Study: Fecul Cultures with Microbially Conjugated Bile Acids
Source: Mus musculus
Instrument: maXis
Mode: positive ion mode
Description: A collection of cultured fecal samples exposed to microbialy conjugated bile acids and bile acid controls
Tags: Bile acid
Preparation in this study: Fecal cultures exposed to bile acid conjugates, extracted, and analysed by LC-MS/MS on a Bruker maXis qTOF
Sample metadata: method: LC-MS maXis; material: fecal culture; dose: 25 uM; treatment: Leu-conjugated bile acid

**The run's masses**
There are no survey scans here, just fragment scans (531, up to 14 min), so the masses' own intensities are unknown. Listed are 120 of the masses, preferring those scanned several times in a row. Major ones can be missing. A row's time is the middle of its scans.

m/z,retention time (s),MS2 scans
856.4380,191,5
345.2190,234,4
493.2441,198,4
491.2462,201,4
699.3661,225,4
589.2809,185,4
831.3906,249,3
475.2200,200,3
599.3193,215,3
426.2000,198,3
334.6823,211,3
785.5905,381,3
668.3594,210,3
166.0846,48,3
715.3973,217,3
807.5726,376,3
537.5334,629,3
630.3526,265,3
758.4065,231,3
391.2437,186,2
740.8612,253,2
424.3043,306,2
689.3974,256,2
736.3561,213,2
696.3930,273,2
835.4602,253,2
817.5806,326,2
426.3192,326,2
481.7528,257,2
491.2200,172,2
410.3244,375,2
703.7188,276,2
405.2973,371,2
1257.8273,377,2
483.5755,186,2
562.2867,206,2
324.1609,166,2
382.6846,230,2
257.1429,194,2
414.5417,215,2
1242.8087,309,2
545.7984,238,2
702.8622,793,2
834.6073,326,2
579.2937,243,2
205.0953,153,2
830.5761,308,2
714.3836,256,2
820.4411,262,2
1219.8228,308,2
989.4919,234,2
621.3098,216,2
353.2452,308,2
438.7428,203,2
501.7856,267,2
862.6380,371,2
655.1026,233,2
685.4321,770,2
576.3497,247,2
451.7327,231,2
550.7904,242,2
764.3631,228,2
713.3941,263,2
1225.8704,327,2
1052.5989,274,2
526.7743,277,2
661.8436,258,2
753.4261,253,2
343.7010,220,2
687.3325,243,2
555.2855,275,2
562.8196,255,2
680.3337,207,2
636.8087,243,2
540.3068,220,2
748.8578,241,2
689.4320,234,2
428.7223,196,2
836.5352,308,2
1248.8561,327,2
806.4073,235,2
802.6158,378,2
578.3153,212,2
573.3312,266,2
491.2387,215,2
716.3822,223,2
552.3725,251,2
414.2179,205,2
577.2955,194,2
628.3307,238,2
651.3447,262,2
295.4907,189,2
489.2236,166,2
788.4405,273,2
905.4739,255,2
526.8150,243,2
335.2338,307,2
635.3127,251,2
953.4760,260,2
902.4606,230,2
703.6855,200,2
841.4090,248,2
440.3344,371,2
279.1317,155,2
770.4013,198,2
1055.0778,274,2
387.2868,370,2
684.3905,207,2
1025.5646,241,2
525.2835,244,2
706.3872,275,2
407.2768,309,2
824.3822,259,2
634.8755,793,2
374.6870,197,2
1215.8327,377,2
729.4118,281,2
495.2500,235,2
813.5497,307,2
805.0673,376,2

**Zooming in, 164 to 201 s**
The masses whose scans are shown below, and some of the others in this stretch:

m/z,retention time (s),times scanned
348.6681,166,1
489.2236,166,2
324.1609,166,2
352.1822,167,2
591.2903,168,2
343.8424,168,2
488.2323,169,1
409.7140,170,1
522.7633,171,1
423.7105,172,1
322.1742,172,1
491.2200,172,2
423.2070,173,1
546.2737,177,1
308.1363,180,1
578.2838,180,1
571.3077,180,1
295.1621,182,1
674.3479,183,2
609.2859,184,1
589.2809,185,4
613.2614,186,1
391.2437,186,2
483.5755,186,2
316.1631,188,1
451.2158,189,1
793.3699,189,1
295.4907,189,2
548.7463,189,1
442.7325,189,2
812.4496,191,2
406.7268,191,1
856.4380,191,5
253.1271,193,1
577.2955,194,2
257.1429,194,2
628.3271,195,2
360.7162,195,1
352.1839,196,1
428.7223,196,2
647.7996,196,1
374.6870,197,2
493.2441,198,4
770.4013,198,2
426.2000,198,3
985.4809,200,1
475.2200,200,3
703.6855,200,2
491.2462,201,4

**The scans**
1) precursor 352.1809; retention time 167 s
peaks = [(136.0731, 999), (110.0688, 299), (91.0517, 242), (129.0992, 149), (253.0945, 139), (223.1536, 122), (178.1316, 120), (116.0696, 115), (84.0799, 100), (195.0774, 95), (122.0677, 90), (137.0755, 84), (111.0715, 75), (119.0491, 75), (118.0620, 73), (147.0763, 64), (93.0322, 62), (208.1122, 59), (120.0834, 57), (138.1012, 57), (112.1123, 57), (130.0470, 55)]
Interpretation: Ion C17H26N3O5+, likely [M+H]+ of C17H25N3O5; structure open. This scan alone may not settle the call. Confidence 0.74.
Fragment ions: 253.0945: C15H13N2O2+ | 208.1122: C15H14N+ | 195.0774: C14H11O+ | 178.1316: C10H16N3+ | 147.0763: C5H11N2O3+ | 138.1012: C7H12N3+ | 136.0731: C8H10NO+ | 130.0470: C5H8NO3+ | 119.0491: C8H7O+ | 116.0696: C5H10NO2+ | 112.1123: C7H14N+ | 110.0688: C5H8N3+ | 93.0322: C6H5O+ | 91.0517: C7H7+ | 84.0799: C5H10N+
Ranked candidates for C17H25N3O5 [M+H]+: CC(=O)NCCCCC(NC(=O)C(N)Cc1ccc(O)cc1)C(=O)O (in silico), p=5% | Tyr-Val-Ala, CC(NC(=O)C(NC(=O)C(N)Cc1ccc(O)cc1)C(C)C)C(=O)O, p=4% | Tyr-Leu-Gly, CC(C)CC(NC(=O)C(N)Cc1ccc(O)cc1)C(=O)NCC(=O)O, p=4% | Tyr-Ala-Val, CC(NC(=O)C(N)Cc1ccc(O)cc1)C(=O)NC(C(=O)O)C(C)C, p=4% | Tyr-Ile-Gly, CCC(C)C(NC(=O)C(N)Cc1ccc(O)cc1)C(=O)NCC(=O)O, p=4% | something else, p=79%

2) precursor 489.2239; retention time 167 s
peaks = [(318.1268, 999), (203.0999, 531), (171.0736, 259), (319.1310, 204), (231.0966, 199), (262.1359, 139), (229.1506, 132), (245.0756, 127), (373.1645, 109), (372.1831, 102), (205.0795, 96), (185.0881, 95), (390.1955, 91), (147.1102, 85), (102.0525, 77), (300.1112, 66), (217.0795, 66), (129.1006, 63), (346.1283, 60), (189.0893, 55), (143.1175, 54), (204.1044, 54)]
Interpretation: By mass alone: 147.1102 C6H15N2O2+, 102.0525 C4H8NO2+. No confident formula. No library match.

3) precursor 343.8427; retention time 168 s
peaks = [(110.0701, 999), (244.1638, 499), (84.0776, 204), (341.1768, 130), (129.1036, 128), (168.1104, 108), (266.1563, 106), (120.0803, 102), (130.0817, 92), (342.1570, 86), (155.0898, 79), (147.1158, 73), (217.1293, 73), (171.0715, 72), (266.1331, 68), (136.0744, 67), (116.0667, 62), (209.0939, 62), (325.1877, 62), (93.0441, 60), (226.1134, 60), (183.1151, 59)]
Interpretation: By mass alone: 120.0803 C8H10N+. No confident formula. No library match.

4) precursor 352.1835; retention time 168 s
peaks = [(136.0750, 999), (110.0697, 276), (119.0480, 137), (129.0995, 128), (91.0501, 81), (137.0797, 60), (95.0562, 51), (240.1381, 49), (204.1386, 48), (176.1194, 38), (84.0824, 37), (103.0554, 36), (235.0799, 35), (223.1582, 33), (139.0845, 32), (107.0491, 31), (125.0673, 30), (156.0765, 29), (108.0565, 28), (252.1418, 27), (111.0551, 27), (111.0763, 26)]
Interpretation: Tentatively Tyr-Leu-Gly, CC(C)CC(NC(=O)C(N)Cc1ccc(O)cc1)C(=O)NCC(=O)O or a related isomer (C17H25N3O5, [M+H]+). Confidence 0.51.
Fragment ions: 240.1381: C16H18NO+ | 204.1386: C13H18NO+ | 136.0750: C8H10NO+ | 129.0995: C6H13N2O+ | 119.0480: C8H7O+ | 110.0697: C5H8N3+ | 91.0501: C2H7N2O2+
Ranked candidates for C17H25N3O5 [M+H]+: Tyr-Leu-Gly, CC(C)CC(NC(=O)C(N)Cc1ccc(O)cc1)C(=O)NCC(=O)O, p=17% | Tyr-Ile-Gly, CCC(C)C(NC(=O)C(N)Cc1ccc(O)cc1)C(=O)NCC(=O)O, p=5% | something else, p=78%

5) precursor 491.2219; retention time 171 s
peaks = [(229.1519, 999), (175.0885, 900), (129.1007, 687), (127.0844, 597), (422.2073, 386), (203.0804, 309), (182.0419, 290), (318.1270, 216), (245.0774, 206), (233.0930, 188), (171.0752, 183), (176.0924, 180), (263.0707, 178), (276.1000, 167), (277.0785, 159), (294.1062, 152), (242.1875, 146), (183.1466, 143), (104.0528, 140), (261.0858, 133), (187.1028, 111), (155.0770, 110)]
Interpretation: Tentative formulas, best first: C22H39N2O6S2+ 0.13. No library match.

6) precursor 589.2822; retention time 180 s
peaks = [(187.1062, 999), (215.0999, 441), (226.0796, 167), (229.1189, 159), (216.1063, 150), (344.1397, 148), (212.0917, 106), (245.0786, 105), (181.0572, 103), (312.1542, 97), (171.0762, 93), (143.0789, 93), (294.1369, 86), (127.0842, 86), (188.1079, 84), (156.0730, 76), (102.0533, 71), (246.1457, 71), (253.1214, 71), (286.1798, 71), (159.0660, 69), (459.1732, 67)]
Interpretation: Ion C24H41N6O11+, likely [M+H]+ of C24H40N6O11; structure open. This scan alone may not settle the call. Confidence 0.91.
Fragment ions: 294.1369: C9H20N5O6+ | 286.1798: C18H24NO2+ | 246.1457: C15H20NO2+ | 226.0796: C9H12N3O4+ | 187.1062: C8H15N2O3+ | 171.0762: C7H11N2O3+ | 159.0660: C8H7N4+ | 102.0533: C4H8NO2+
Ranked candidates for C24H40N6O11 [M+H]+: CC(C)CC(NC(=O)C(CC(N)=O)NC(=O)C(CCC(=O)O)NC(=O)C(NC(=O)C(N)CC(=O)O)C(C)C)C(=O)O (in silico), p=7% | CCC(C)C(NC(=O)C(CC(N)=O)NC(=O)C(CCC(=O)O)NC(=O)C(NC(=O)C(N)CC(=O)O)C(C)C)C(=O)O (in silico), p=4% | something else, p=89%

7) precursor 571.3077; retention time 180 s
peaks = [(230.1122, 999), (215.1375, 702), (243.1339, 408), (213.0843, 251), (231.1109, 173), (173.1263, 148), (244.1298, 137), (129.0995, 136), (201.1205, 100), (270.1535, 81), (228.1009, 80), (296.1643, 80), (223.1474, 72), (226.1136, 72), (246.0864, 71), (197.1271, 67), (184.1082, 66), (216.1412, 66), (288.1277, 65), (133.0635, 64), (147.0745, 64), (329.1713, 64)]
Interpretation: Ion C25H43N6O9+, likely [M+H]+ of C25H42N6O9; structure open. Confidence 0.92. Likely class: Polypeptides. This scan alone may not settle the call.
Fragment ions: 296.1643: C19H22NO2+ | 244.1298: C15H18NO2+ | 231.1109: C13H15N2O2+ | 230.1122: C9H16N3O4+ | 228.1009: C14H14NO2+ | 226.1136: C5H16N5O5+ | 215.1375: C10H19N2O3+ | 201.1205: C9H17N2O3+ | 197.1271: C10H17N2O2+ | 173.1263: C8H17N2O2+ | 147.0745: C5H11N2O3+ | 133.0635: C9H9O+
Ranked candidates for C25H42N6O9 [M+H]+: CCC(C)C(NC(=O)C(N)CCC(=O)O)C(=O)NC(C(=O)N1CCCC1C(=O)NC(CC(N)=O)C(=O)O)C(C)C, p=44% | something else, p=56%

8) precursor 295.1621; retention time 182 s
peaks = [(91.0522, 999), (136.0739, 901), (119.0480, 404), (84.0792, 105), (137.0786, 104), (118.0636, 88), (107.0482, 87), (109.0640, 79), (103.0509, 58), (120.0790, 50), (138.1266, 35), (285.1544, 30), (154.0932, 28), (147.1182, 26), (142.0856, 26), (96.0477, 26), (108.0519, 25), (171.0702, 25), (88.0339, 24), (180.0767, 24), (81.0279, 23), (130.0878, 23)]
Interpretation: Likely H-Tyr-Leu-OH, CC(C)CC(NC(=O)C(N)Cc1ccc(O)cc1)C(=O)O or a close isomer (C15H22N2O4, [M+H]+). This scan alone may not settle the call. Confidence 0.76.
Fragment ions: 136.0739: C8H10NO+ | 120.0790: C8H10N+ | 119.0480: C8H7O+ | 118.0636: C8H8N+ | 109.0640: C7H9O+ | 107.0482: C7H7O+ | 103.0509: C3H7N2O2+ | 91.0522: C7H7+ | 84.0792: C5H10N+
Ranked candidates for C15H22N2O4 [M+H]+: H-Tyr-Leu-OH, CC(C)CC(NC(=O)C(N)Cc1ccc(O)cc1)C(=O)O, p=29% | H-Tyr-Ile-OH, CCC(C)C(NC(=O)C(N)Cc1ccc(O)cc1)C(=O)O, p=7% | something else, p=64%

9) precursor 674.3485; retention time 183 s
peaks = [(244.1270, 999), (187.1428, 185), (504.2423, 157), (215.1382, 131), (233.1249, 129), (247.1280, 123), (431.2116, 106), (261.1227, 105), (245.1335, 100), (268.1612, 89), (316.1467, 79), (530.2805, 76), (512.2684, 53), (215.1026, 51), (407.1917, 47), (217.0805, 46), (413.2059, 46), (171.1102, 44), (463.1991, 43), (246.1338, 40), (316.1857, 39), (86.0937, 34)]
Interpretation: Ion C32H48N7O9+, likely [M+H]+ of C32H47N7O9; structure open. Confidence 0.77.
Fragment ions: 413.2059: C23H29N2O5+ | 215.1382: C10H19N2O3+ | 187.1428: C9H19N2O2+ | 171.1102: C8H15N2O2+
Ranked candidates for C32H47N7O9 [M+H]+: CC(N)C(=O)NC(C(=O)N1CCCC1C(=O)NC(Cc1ccc(O)cc1)C(=O)N1CCCC1C(=O)NC(CCC(N)=O)C(=O)O)C(C)C, p=15% | something else, p=85%

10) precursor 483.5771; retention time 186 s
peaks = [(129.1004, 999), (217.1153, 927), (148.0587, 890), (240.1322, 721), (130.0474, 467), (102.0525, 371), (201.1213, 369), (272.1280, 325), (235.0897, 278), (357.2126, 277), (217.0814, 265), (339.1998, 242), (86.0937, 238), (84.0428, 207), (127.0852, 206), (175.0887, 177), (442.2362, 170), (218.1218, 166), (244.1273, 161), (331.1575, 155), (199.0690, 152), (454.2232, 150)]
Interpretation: By mass alone: 102.0525 C4H8NO2+. No confident formula. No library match.

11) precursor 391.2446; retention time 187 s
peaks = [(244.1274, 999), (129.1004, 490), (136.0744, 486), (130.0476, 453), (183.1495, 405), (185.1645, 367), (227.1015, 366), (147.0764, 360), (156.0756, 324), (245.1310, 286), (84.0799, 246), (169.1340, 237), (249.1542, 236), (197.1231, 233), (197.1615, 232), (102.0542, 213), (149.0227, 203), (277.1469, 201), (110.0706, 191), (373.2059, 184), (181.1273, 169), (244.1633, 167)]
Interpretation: By mass alone: 102.0542 C4H8NO2+, 84.0799 C5H10N+. No confident formula. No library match.

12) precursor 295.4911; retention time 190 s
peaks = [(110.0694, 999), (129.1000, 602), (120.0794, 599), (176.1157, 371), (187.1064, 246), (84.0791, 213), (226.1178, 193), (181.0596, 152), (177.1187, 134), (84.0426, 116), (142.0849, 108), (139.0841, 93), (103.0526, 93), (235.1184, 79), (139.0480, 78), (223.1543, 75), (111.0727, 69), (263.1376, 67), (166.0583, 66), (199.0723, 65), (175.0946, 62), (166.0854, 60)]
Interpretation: By mass alone: 84.0791 C5H10N+. No confident formula. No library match.

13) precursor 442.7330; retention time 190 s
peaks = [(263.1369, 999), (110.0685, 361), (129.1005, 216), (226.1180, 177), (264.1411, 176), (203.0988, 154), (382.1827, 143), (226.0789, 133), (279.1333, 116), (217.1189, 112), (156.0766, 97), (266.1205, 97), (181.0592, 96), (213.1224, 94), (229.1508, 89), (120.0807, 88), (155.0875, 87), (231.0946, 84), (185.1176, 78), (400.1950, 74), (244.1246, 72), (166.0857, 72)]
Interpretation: No confident formula. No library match.

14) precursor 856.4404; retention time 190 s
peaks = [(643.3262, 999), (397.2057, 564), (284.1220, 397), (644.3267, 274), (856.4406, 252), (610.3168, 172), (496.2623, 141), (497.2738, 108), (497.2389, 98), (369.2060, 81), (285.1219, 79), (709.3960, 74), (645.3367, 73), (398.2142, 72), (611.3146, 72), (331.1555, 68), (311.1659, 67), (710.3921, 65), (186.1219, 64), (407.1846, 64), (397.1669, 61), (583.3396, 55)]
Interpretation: Ion C37H62N9O14+, likely [M+H]+ of C37H61N9O14; structure open. Confidence 0.80. Likely class: Carboxylic acids and derivatives.
Fragment ions: 856.4406: C37H62N9O14+ precursor | 186.1219: C8H16N3O2+
Ranked candidates for C37H61N9O14 [M+H]+: CCC(C)C(NC(=O)C(CCC(=O)O)NC(=O)CNC(=O)C1CCCN1C(=O)C(NC(=O)C(N)CC(N)=O)C(C)C)C(=O)NC(C(=O)NC(CCC(=O)O)C(=O)O)C(C)C (in silico), p=7% | CC(C)CC(NC(=O)C(CCC(=O)O)NC(=O)CNC(=O)C1CCCN1C(=O)C(NC(=O)C(N)CC(N)=O)C(C)C)C(=O)NC(C(=O)NC(CCC(=O)O)C(=O)O)C(C)C (in silico), p=4% | something else, p=89%

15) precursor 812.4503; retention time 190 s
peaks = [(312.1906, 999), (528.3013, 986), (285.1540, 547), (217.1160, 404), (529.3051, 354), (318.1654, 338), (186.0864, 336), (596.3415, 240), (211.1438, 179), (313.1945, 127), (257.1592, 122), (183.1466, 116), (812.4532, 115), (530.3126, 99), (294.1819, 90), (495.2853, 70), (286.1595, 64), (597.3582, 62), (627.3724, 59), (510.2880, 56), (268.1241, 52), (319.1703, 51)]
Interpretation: Ion C36H62N9O12+, likely [M+H]+ of C36H61N9O12; structure open. Confidence 0.79.
Fragment ions: 812.4532: C36H62N9O12+ precursor | 294.1819: C20H24NO+ | 257.1592: C11H21N4O3+ | 211.1438: C11H19N2O2+ | 186.0864: C7H12N3O3+ | 183.1466: C10H19N2O+

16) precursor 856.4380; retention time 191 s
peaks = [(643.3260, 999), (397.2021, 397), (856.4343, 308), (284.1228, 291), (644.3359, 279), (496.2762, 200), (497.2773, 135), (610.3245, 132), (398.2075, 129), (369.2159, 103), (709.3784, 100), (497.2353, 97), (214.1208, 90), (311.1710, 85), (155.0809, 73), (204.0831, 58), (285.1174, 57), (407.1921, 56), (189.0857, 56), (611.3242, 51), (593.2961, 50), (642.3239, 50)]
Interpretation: Ion C37H62N9O14+, likely [M+H]+ of C37H61N9O14; structure open. Confidence 0.82.
Fragment ions: 856.4343: C37H62N9O14+ precursor | 214.1208: C14H16NO+ | 155.0809: C7H11N2O2+
Ranked candidates for C37H61N9O14 [M+H]+: CCC(C)C(NC(=O)C(CCC(=O)O)NC(=O)CNC(=O)C1CCCN1C(=O)C(NC(=O)C(N)CC(N)=O)C(C)C)C(=O)NC(C(=O)NC(CCC(=O)O)C(=O)O)C(C)C (in silico), p=7% | CC(C)CC(NC(=O)C(CCC(=O)O)NC(=O)CNC(=O)C1CCCN1C(=O)C(NC(=O)C(N)CC(N)=O)C(C)C)C(=O)NC(C(=O)NC(CCC(=O)O)C(=O)O)C(C)C (in silico), p=4% | something else, p=89%

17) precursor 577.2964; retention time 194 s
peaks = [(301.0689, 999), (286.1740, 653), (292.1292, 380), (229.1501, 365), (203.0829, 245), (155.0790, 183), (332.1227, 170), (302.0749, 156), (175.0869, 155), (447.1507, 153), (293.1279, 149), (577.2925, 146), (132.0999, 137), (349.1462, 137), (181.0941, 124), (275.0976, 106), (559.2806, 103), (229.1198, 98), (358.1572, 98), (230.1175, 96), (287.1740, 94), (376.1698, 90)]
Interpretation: Ion C27H41N6O8+, likely [M+H]+ of C27H40N6O8; structure open. Confidence 0.87. Likely class: Polypeptides.
Fragment ions: 577.2925: C27H41N6O8+ precursor | 559.2806: C27H39N6O7+ loss of H2O | 447.1507: C20H23N4O8+ | 358.1572: C15H24N3O7+ | 332.1227: C16H18N3O5+ | 286.1740: C13H24N3O4+ | 230.1175: C14H16NO2+ | 203.0829: C16H11+ | 175.0869: C10H11N2O+ | 155.0790: C7H11N2O2+ | 132.0999: C6H14NO2+
Ranked candidates for C27H40N6O8 [M+H]+: CC(C)CC(NC(=O)C1CCCN1C(=O)CNC(=O)C(CCC(N)=O)NC(=O)C(N)Cc1ccc(O)cc1)C(=O)O (in silico), p=8% | CCC(C)C(NC(=O)C1CCCN1C(=O)CNC(=O)C(CCC(N)=O)NC(=O)C(N)Cc1ccc(O)cc1)C(=O)O (in silico), p=3% | something else, p=89%

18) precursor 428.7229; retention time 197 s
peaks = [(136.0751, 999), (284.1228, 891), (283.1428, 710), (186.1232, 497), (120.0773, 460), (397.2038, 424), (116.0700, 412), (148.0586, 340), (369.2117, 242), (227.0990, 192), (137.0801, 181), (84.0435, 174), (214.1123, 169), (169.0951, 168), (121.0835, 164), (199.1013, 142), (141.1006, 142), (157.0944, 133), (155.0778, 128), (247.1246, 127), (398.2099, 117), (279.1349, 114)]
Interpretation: By mass alone: 116.0700 C5H10NO2+. No confident formula. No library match.

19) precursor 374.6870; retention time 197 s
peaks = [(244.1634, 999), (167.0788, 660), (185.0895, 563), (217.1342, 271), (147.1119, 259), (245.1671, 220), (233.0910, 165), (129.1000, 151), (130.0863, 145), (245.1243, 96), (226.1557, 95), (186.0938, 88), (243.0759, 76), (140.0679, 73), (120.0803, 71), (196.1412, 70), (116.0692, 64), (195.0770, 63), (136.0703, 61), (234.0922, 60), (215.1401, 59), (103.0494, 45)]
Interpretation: By mass alone: 120.0803 C8H10N+, 116.0692 C5H10NO2+. No confident formula. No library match.

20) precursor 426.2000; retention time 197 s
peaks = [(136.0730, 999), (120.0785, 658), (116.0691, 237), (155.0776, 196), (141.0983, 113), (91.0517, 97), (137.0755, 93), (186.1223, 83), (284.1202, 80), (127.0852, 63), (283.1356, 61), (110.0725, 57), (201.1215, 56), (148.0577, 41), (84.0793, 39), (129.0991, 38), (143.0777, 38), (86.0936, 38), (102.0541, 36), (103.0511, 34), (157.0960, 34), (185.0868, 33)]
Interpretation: Tentatively Phe-Tyr-Pro, NC(Cc1ccccc1)C(=O)NC(Cc1ccc(O)cc1)C(=O)N1CCCC1C(=O)O or a related isomer (C23H27N3O5, [M+H]+). Confidence 0.60.
Fragment ions: 284.1202: C12H18N3O5+ | 201.1215: C9H17N2O3+ | 186.1223: C8H16N3O2+ | 148.0577: C5H10NO4+ | 136.0730: C8H10NO+ | 127.0852: C6H11N2O+ | 120.0785: C8H10N+ | 116.0691: C5H10NO2+ | 91.0517: C7H7+

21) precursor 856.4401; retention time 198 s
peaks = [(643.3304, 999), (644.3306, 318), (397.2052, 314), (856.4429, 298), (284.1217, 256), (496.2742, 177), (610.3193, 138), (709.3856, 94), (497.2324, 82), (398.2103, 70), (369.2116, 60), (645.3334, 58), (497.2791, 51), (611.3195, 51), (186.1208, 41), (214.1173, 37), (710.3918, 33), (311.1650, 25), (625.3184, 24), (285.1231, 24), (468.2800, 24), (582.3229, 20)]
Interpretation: Ion C37H62N9O14+, likely [M+H]+ of C37H61N9O14; structure open. Confidence 0.85. Likely class: Carboxylic acids and derivatives.
Ranked candidates for C37H61N9O14 [M+H]+: CCC(C)C(NC(=O)C(CCC(=O)O)NC(=O)CNC(=O)C1CCCN1C(=O)C(NC(=O)C(N)CC(N)=O)C(C)C)C(=O)NC(C(=O)NC(CCC(=O)O)C(=O)O)C(C)C (in silico), p=7% | CC(C)CC(NC(=O)C(CCC(=O)O)NC(=O)CNC(=O)C1CCCN1C(=O)C(NC(=O)C(N)CC(N)=O)C(C)C)C(=O)NC(C(=O)NC(CCC(=O)O)C(=O)O)C(C)C (in silico), p=4% | something else, p=89%

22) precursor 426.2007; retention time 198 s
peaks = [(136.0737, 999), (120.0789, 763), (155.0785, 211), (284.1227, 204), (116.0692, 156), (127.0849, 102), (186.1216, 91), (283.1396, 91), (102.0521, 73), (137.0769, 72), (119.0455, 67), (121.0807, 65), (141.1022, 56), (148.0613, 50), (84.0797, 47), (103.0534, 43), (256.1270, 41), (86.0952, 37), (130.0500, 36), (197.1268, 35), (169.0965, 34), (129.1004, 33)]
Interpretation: Tentatively Phe-Tyr-Pro, NC(Cc1ccccc1)C(=O)NC(Cc1ccc(O)cc1)C(=O)N1CCCC1C(=O)O or a related isomer (C23H27N3O5, [M+H]+). Confidence 0.61. Likely class: Carboxylic acids and derivatives.
Fragment ions: 283.1396: C17H19N2O2+ | 256.1270: C11H18N3O4+ | 186.1216: C8H16N3O2+ | 155.0785: C7H11N2O2+ | 141.1022: C7H13N2O+ | 136.0737: C8H10NO+ | 127.0849: C6H11N2O+ | 120.0789: C8H10N+ | 119.0455: C3H7N2O3+ | 116.0692: C5H10NO2+ | 103.0534: C8H7+ | 84.0797: C5H10N+

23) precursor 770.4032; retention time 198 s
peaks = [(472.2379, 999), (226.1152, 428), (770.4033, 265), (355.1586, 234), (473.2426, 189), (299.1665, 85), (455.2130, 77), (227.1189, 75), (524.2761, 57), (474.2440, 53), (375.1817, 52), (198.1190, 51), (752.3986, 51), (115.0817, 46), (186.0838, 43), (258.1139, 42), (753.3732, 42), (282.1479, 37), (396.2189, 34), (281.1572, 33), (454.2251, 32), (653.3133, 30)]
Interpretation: Best ion formula, uncertain: C33H56N9O12+. Confidence 0.65.
Fragment ions: 770.4033: C33H56N9O12+ precursor | 753.3732: C33H53N8O12+ loss of NH3

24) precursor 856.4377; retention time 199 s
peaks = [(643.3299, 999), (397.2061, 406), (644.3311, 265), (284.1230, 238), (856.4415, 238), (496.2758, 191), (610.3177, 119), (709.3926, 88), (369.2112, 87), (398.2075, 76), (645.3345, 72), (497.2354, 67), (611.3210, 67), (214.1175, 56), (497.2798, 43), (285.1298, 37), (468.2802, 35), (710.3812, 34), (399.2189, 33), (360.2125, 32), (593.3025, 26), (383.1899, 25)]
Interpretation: Ion C37H62N9O14+, likely [M+H]+ of C37H61N9O14; structure open. Confidence 0.84.
Fragment ions: 856.4415: C37H62N9O14+ precursor | 214.1175: C9H16N3O3+
Ranked candidates for C37H61N9O14 [M+H]+: CCC(C)C(NC(=O)C(CCC(=O)O)NC(=O)CNC(=O)C1CCCN1C(=O)C(NC(=O)C(N)CC(N)=O)C(C)C)C(=O)NC(C(=O)NC(CCC(=O)O)C(=O)O)C(C)C (in silico), p=7% | CC(C)CC(NC(=O)C(CCC(=O)O)NC(=O)CNC(=O)C1CCCN1C(=O)C(NC(=O)C(N)CC(N)=O)C(C)C)C(=O)NC(C(=O)NC(CCC(=O)O)C(=O)O)C(C)C (in silico), p=4% | something else, p=89%

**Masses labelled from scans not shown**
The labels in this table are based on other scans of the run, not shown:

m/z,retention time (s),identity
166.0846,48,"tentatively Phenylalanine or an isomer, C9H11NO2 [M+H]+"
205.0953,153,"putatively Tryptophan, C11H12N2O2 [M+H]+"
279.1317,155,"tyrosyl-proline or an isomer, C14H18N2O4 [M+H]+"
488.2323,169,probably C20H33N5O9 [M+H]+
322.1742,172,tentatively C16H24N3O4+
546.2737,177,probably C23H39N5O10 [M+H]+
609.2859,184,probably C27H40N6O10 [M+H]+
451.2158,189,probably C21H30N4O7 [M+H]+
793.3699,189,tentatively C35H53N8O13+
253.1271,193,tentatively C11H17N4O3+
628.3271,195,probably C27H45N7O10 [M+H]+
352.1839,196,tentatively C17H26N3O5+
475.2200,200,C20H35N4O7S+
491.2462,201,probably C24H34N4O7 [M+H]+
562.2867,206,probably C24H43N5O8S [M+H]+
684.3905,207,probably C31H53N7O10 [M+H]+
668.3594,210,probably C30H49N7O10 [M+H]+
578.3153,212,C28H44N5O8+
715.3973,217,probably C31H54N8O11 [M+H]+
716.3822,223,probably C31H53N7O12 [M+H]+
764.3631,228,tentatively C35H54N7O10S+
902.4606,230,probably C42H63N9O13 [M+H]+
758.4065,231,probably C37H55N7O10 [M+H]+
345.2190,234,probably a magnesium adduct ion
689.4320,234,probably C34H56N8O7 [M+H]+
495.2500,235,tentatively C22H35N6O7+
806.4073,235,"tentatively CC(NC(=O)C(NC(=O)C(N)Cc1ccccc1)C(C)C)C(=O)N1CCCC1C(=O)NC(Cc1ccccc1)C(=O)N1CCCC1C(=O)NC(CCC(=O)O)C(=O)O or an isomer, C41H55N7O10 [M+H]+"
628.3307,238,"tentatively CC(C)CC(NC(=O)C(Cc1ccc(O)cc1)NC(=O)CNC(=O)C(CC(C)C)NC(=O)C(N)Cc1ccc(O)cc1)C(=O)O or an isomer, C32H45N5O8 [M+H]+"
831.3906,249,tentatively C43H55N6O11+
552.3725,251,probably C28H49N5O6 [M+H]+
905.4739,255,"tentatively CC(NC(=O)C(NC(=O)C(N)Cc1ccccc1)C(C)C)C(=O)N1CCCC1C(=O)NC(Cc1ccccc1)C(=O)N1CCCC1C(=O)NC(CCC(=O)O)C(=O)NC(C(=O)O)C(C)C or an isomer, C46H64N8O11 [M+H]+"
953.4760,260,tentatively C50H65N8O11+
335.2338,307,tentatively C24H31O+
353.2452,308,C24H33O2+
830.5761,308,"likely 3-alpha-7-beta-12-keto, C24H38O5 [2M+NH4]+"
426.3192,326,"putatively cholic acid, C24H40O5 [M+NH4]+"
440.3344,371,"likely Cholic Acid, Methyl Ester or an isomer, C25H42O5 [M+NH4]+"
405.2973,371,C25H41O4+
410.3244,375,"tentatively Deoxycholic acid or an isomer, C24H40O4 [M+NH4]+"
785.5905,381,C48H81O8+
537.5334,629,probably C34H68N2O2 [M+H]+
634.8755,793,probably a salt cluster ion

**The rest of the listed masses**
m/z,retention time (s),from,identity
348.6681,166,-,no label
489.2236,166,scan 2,no label
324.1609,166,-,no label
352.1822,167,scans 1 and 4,"tentatively Tyr-Leu-Gly or an isomer, C17H25N3O5 [M+H]+"
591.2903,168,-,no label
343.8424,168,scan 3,no label
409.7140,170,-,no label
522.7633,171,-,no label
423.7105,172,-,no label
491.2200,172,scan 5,no label
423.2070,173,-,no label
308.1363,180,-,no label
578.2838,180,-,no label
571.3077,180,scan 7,probably C25H42N6O9 [M+H]+
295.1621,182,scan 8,"likely H-Tyr-Leu-OH or an isomer, C15H22N2O4 [M+H]+"
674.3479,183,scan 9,probably C32H47N7O9 [M+H]+
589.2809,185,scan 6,probably C24H40N6O11 [M+H]+
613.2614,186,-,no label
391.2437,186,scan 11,no label
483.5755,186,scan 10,no label
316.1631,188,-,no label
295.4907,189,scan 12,no label
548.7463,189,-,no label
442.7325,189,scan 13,no label
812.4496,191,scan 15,probably C36H61N9O12 [M+H]+
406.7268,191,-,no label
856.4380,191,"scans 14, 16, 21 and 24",probably C37H61N9O14 [M+H]+
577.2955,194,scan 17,probably C27H40N6O8 [M+H]+
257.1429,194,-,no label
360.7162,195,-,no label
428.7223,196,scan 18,no label
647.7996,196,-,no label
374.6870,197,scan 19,no label
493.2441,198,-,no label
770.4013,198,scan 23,tentatively C33H56N9O12+
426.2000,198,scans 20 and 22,"tentatively Phe-Tyr-Pro or an isomer, C23H27N3O5 [M+H]+"
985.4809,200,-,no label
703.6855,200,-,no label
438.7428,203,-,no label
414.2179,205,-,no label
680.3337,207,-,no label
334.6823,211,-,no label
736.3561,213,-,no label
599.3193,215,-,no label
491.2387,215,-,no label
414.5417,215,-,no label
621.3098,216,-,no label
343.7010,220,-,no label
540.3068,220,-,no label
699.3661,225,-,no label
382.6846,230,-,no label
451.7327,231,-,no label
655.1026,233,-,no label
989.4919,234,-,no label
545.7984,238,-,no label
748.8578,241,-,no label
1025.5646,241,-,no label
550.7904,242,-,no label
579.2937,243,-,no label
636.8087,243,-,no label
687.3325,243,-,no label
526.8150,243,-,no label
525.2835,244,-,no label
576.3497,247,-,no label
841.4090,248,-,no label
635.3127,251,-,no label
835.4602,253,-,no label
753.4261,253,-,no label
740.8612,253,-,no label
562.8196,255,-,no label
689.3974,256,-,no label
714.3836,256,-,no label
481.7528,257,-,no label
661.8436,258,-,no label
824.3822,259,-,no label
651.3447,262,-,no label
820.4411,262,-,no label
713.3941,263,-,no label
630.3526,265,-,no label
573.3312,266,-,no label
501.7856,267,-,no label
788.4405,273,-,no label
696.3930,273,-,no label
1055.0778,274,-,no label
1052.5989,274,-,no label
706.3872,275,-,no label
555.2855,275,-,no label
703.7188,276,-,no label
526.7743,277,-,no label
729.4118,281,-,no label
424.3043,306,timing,probably [M+NH4]+ of the molecule that gives 830.5761 (likely 3-alpha-7-beta-12-keto)
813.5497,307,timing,probably [2M+H]+ of the molecule that gives 830.5761 (likely 3-alpha-7-beta-12-keto)
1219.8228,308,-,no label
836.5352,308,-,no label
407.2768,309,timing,probably [M+H]+ of the molecule that gives 830.5761 (likely 3-alpha-7-beta-12-keto)
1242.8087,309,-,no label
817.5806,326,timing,probably [2M+H]+ of the molecule that gives 426.3192 (putatively cholic acid)
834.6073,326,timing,probably [2M+NH4]+ of the molecule that gives 426.3192 (putatively cholic acid)
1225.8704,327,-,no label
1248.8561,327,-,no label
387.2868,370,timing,"probably [M+H-2H2O]+ of the molecule that gives 440.3344 (likely Cholic Acid, Methyl Ester or an isomer)"
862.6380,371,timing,"probably [2M+NH4]+ of the molecule that gives 440.3344 (likely Cholic Acid, Methyl Ester or an isomer)"
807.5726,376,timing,probably [2M+Na]+ of the molecule that gives 410.3244 (tentatively Deoxycholic acid or an isomer)
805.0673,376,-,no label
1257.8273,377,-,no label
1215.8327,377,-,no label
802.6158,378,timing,probably [2M+NH4]+ of the molecule that gives 410.3244 (tentatively Deoxycholic acid or an isomer)
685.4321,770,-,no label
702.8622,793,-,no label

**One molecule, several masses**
- At 308 s, 4 masses probably come from one molecule, likely 3-alpha-7-beta-12-keto (C24H38O5): 830.5761 [2M+NH4]+, 407.2768 [M+H]+, 424.3043 [M+NH4]+ and 813.5497 [2M+H]+.
- At 326 s, 3 masses probably come from one molecule, putatively cholic acid (C24H40O5): 426.3192 [M+NH4]+, 817.5806 [2M+H]+ and 834.6073 [2M+NH4]+.
- At 371 s, 3 masses probably come from one molecule, likely Cholic Acid, Methyl Ester or an isomer (C25H42O5): 440.3344 [M+NH4]+, 387.2868 [M+H-2H2O]+ and 862.6380 [2M+NH4]+.
- At 375 s, 3 masses probably come from one molecule, tentatively Deoxycholic acid or an isomer (C24H40O4): 410.3244 [M+NH4]+, 807.5726 [2M+Na]+ and 802.6158 [2M+NH4]+.